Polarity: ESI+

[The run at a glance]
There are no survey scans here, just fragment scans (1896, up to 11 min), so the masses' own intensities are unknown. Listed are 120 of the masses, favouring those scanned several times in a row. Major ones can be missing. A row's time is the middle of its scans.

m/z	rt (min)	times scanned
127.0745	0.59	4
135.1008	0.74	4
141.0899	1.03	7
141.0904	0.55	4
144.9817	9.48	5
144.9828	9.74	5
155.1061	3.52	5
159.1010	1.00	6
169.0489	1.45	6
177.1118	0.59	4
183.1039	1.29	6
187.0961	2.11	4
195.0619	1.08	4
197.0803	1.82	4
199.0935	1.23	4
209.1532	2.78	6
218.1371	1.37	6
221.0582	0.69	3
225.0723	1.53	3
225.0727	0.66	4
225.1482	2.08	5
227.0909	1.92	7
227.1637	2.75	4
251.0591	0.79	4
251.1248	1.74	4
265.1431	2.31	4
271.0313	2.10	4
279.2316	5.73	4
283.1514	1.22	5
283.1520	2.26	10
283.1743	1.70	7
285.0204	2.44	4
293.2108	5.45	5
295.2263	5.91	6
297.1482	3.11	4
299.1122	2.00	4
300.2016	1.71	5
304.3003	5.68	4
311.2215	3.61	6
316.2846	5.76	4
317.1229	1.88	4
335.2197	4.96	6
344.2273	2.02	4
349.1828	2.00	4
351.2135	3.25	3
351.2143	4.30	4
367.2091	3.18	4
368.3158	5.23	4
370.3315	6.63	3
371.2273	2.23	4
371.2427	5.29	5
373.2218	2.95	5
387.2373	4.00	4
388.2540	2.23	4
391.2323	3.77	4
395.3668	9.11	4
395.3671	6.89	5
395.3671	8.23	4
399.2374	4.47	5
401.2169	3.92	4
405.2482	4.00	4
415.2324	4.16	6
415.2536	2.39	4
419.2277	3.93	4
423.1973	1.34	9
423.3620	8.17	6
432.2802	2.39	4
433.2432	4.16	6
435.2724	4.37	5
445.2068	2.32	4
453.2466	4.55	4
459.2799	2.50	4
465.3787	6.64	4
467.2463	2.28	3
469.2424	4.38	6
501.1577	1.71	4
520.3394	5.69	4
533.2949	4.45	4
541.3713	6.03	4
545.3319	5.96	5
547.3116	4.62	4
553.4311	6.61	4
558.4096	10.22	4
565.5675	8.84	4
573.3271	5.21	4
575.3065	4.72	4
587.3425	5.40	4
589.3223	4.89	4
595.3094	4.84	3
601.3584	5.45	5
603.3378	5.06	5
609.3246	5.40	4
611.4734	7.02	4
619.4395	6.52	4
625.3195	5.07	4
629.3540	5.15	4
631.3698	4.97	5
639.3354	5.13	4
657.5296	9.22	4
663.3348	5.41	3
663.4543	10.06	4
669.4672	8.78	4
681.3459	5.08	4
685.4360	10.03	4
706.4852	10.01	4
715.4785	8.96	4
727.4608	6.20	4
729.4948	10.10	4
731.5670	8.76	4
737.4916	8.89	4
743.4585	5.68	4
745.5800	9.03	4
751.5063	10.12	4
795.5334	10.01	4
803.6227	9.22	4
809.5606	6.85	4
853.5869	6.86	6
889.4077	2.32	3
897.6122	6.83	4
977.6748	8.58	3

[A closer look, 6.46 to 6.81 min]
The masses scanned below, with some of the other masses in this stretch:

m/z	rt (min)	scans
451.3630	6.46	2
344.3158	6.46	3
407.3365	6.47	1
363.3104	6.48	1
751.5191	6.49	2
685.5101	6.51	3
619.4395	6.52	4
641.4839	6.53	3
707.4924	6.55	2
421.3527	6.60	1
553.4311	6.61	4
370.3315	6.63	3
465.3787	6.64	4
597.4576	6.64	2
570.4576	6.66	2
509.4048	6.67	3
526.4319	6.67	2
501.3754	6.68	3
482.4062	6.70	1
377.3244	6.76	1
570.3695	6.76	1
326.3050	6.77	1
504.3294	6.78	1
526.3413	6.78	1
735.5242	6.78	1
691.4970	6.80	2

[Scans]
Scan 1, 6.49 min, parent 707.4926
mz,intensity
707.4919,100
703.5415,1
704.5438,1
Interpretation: Ion formula probably C46H69NaO2P+. A better scan would help confirm this.

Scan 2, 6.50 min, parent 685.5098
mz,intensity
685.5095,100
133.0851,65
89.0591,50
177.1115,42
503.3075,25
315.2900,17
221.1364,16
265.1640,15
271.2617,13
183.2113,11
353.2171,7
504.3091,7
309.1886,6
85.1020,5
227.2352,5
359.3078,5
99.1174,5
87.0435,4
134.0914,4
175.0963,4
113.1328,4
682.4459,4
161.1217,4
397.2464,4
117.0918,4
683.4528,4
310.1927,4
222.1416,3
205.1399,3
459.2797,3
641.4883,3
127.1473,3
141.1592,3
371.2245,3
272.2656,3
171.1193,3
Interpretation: [M+H]+ of C35H72O12; a weak lead is CCCCCCCCCCCCCOCCOCCOCCOCCOCCOCCOCCOCCOCCOCCOCCO or something close to it. Likely class: Organooxygen compounds.
Chance of each structure for C35H72O12 [M+H]+:
CCCCCCCCCCCCCOCCOCCOCCOCCOCCOCCOCCOCCOCCOCCOCCO: 37%
CC(C)CCCCCCCCCCOCCOCCOCCOCCOCCOCCOCCOCCOCCOCCOCCO: 4%
other: 59%
Peaks:
685.5095 C35H73O12+ precursor
459.2797 C20H43O11+
371.2245 C16H35O9+
309.1886 C14H29O7+
271.2617 C17H35O2+
265.1640 C12H25O6+
227.2352 C15H31O+
177.1115 C8H17O4+
175.0963 C8H15O4+
133.0851 C6H13O3+
127.1473 C9H19+
113.1328 C8H17+
99.1174 C7H15+
89.0591 C4H9O2+
87.0435 C4H7O2+

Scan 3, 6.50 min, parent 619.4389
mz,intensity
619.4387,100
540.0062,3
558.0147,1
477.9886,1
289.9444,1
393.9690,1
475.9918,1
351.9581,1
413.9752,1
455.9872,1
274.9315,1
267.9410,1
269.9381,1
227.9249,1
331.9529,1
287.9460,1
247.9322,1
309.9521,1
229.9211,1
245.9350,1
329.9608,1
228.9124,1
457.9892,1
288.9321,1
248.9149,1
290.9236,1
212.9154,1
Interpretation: The ion is C31H64NaO10+. Another ion of the same compound would help confirm this.

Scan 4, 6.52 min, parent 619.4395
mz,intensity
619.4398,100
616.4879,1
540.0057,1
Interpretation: Ion formula probably C31H64NaO10+. Another ion of the same compound would help confirm this.

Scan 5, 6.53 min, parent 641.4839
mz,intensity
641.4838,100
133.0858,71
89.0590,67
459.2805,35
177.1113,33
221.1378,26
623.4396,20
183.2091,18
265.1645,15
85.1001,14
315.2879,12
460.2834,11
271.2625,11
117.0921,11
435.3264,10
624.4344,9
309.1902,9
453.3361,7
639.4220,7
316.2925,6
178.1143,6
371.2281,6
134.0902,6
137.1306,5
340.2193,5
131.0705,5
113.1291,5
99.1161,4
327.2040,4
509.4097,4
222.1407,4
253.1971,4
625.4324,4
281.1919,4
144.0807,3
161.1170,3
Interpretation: [M+H]+ of C33H68O11; a weak lead is C13-Alcohol-10-ethoxylate, CCCCCCCCCCCCCOCCOCCOCCOCCOCCOCCOCCOCCOCCOCCO or something close to it. Likely class: Organooxygen compounds.
Chance of each structure for C33H68O11 [M+H]+:
C13-Alcohol-10-ethoxylate, CCCCCCCCCCCCCOCCOCCOCCOCCOCCOCCOCCOCCOCCOCCO: 34%
CC(C)CCCCCCCCCCOCCOCCOCCOCCOCCOCCOCCOCCOCCOCCO: 3%
other: 63%
Peaks:
641.4838 C33H69O11+ precursor
315.2879 C19H39O3+
309.1902 C14H29O7+
271.2625 C17H35O2+
265.1645 C12H25O6+
221.1378 C10H21O5+
183.2091 C13H27+
177.1113 C8H17O4+
161.1170 C8H17O3+
133.0858 C6H13O3+
131.0705 C6H11O3+
99.1161 C7H15+
89.0590 C4H9O2+
85.1001 C6H13+

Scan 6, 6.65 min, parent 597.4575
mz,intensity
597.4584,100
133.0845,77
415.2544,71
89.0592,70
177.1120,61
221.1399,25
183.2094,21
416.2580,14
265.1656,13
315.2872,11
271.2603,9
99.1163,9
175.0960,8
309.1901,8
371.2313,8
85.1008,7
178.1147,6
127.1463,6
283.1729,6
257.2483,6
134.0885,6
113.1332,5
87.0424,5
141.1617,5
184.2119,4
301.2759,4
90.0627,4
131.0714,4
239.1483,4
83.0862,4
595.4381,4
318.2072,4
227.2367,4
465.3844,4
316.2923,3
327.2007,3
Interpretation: By mass alone: 99.1163 C7H15+, 89.0592 C4H9O2+, 85.1008 C6H13+. Formula: undetermined. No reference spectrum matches.

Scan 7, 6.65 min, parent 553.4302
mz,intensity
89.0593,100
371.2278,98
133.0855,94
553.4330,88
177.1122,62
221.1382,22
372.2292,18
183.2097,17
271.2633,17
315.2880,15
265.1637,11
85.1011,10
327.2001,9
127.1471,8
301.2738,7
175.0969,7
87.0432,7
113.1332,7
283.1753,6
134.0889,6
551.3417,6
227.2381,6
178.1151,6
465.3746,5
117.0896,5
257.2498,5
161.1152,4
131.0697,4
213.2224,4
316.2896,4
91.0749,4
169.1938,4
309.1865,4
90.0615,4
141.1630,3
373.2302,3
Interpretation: By mass alone: 133.0855 C6H13O3+, 127.1471 C9H19+, 89.0593 C4H9O2+, 87.0432 C4H7O2+, 85.1011 C6H13+. Formula: undetermined. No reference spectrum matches.

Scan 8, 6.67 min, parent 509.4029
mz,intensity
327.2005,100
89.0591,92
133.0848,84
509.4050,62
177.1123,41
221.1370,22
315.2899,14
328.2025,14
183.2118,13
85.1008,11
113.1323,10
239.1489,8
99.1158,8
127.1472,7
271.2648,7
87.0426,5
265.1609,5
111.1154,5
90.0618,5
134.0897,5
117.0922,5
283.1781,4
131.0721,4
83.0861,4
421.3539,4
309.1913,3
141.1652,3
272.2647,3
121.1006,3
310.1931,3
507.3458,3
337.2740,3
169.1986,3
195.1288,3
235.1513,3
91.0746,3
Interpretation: Likely formula C27H56O8 ([M+H]+, ion C27H57O8+).
Chance of each structure for C27H56O8 [M+H]+:
CCCCCCCCCCCCCOCCOCCOCCOCCOCCOCCOCCO: 27%
CC(C)CCCCCCCCCCOCCOCCOCCOCCOCCOCCOCCO: 11%
other: 62%
Peaks:
509.4050 C27H57O8+ precursor
327.2005 C14H31O8+ loss of C13H26
239.1489 C10H23O6+
127.1472 C9H19+
113.1323 C8H17+
111.1154 C8H15+
99.1158 C7H15+
85.1008 C6H13+

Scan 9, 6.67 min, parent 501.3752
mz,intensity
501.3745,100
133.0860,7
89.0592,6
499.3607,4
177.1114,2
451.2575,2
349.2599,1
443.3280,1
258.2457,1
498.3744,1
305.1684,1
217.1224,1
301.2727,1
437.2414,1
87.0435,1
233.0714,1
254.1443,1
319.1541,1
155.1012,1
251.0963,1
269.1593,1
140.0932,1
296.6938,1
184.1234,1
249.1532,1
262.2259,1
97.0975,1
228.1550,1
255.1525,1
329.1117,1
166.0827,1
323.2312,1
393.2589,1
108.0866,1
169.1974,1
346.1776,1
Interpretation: Ion formula probably C26H54NaO7+. A better scan would help confirm this.

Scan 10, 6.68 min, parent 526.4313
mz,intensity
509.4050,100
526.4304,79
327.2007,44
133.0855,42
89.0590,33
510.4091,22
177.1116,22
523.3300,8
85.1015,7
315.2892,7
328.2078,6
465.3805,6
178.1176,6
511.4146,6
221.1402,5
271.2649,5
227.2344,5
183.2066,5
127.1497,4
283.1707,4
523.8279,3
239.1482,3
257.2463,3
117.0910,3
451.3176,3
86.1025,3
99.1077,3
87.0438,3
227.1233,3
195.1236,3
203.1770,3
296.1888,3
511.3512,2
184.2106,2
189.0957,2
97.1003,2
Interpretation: Appears at about the same time as scan 8, and together they fit one molecule, C27H56O8, as [M+H]+ there and [M+NH4]+ here. That would make the ion C27H60NO8+.
Chance of each structure for C27H56O8 [M+NH4]+:
CCCCCCCCCCCCCOCCOCCOCCOCCOCCOCCOCCO: 23%
CC(C)CCCCCCCCCCOCCOCCOCCOCCOCCOCCOCCO: 16%
other: 61%
Peaks:
526.4304 C27H60NO8+ precursor
327.2007 C14H31O8+ loss of C13H29N
85.1015 C6H13+

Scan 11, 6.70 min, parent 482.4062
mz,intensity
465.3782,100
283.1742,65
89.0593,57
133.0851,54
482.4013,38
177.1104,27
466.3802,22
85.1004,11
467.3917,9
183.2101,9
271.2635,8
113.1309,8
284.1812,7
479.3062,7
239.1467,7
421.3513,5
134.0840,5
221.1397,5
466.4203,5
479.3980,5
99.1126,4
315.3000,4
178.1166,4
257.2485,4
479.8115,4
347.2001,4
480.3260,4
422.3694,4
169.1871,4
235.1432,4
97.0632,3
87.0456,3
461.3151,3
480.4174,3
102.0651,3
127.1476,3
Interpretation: Likely formula C25H52O7 ([M+NH4]+, ion C25H56NO7+). Likely class: Organooxygen compounds.
Chance of each structure for C25H52O7 [M+NH4]+:
CCCCCCCCCCCCCOCCOCCOCCOCCOCCOCCO: 33%
CC(C)CCCCCCCCCCOCCOCCOCCOCCOCCOCCO: 15%
other: 52%
Peaks:
482.4013 C25H56NO7+ precursor
465.3782 C25H53O7+ loss of NH3
421.3513 C23H49O6+ loss of C2H7NO
283.1742 C12H27O7+ loss of C13H29N
183.2101 C13H27+
85.1004 C6H13+

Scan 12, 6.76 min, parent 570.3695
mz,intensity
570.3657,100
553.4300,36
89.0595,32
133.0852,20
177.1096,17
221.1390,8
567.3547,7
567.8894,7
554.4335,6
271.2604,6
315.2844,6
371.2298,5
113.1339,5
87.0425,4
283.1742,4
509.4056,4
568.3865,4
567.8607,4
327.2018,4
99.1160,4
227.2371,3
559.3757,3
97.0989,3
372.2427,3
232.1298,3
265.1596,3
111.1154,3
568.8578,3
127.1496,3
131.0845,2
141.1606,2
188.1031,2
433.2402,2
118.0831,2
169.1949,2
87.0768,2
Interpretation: By mass alone: 169.1949 C12H25+, 133.0852 C6H13O3+, 131.0845 C10H11+, 99.1160 C7H15+, 89.0595 C4H9O2+. Formula: undetermined. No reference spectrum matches.

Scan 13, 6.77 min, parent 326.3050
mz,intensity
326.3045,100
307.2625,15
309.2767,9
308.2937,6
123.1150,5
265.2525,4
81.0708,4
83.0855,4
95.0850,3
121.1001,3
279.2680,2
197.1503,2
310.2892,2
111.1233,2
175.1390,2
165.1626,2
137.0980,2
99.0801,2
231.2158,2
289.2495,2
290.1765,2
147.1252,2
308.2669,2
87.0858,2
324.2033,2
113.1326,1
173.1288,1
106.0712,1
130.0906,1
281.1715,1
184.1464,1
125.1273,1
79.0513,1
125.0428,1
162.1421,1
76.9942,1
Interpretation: The ion is C20H40NO2+.

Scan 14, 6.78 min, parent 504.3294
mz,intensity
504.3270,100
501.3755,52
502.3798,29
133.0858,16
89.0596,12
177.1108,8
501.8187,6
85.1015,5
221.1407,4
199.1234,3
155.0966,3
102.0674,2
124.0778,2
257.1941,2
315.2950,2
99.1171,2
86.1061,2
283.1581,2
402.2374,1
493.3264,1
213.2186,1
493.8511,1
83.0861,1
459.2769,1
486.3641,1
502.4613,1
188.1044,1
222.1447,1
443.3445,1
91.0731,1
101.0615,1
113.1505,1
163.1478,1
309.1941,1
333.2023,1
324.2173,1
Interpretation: By mass alone: 133.0858 C6H13O3+, 89.0596 C4H9O2+. Formula: undetermined. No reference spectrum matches.

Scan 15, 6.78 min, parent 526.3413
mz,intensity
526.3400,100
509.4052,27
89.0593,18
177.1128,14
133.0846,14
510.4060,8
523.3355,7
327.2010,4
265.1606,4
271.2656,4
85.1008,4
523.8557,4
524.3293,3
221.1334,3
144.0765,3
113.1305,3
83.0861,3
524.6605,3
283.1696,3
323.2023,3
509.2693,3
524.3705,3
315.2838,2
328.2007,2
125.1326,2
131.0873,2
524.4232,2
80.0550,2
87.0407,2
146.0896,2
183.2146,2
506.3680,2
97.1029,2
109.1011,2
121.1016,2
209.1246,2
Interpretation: By mass alone: 125.1326 C9H17+, 109.1011 C8H13+, 89.0593 C4H9O2+, 85.1008 C6H13+. Formula: undetermined. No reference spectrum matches.

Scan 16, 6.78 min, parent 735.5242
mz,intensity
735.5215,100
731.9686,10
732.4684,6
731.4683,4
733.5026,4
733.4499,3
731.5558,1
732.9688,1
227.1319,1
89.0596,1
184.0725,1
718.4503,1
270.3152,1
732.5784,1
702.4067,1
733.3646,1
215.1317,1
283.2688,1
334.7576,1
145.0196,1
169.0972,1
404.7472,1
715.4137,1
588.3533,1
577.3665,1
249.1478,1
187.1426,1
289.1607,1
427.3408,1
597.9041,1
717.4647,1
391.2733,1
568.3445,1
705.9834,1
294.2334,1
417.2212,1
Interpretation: Ion formula probably C37H76NaO12+. Another ion of the same compound would help confirm this.

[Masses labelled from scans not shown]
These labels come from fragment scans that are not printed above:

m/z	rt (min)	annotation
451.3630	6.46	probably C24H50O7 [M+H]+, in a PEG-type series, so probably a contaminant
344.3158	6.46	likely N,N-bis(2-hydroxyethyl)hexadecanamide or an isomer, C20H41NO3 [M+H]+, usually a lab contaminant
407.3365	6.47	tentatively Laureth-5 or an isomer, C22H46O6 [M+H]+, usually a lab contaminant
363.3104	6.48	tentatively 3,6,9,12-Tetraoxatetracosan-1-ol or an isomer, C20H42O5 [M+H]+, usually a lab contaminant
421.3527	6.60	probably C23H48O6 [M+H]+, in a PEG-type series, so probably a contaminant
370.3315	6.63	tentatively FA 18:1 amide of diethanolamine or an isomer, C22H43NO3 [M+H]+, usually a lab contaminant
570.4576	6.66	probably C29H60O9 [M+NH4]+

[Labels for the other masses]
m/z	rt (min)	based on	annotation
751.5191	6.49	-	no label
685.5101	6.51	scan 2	tentatively CCCCCCCCCCCCCOCCOCCOCCOCCOCCOCCOCCOCCOCCOCCOCCO or an isomer, C35H72O12 [M+H]+, usually a lab contaminant
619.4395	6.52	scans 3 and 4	probably C31H64NaO10+
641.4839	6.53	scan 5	tentatively C13-Alcohol-10-ethoxylate or an isomer, C33H68O11 [M+H]+, usually a lab contaminant
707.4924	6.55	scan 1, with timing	tentatively C46H69NaO2P+, though it may just be [M+Na]+ of the molecule that gives 685.5101 (C35H72O12), usually a lab contaminant
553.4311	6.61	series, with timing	probably [M+H]+ of the molecule that gives 570.4576 (C29H60O9)
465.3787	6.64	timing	probably [M+H]+ of the molecule that gives 482.4062 (C25H52O7)
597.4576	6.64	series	likely an ethoxylated polymer, in a series 44.026 Da apart in neutral mass
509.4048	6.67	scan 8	probably C27H56O8 [M+H]+, in a PEG-type series, so probably a contaminant
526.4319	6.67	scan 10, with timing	probably [M+NH4]+ of the molecule that gives 509.4048 (C27H56O8), in a PEG-type series, so probably a contaminant
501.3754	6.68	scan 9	tentatively C26H54NaO7+
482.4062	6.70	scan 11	probably C25H52O7 [M+NH4]+
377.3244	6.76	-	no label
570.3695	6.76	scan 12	no label
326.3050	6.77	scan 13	probably C20H40NO2+
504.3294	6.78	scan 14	no label
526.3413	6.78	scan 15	no label
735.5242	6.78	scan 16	tentatively C37H76NaO12+, in a PEG-type series, so probably a contaminant
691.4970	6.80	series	likely an ethoxylated polymer, in a series 44.026 Da apart in neutral mass

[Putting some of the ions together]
- At 6.66 min, 2 masses probably come from one molecule, C29H60O9: 570.4576 [M+NH4]+ and 553.4311 [M+H]+.
- At 6.67 min, 2 masses probably come from one molecule, C27H56O8, in a PEG-type series, so probably a contaminant: 509.4048 [M+H]+ and 526.4319 [M+NH4]+.
- At 6.70 min, 2 masses probably come from one molecule, C25H52O7: 482.4062 [M+NH4]+ and 465.3787 [M+H]+.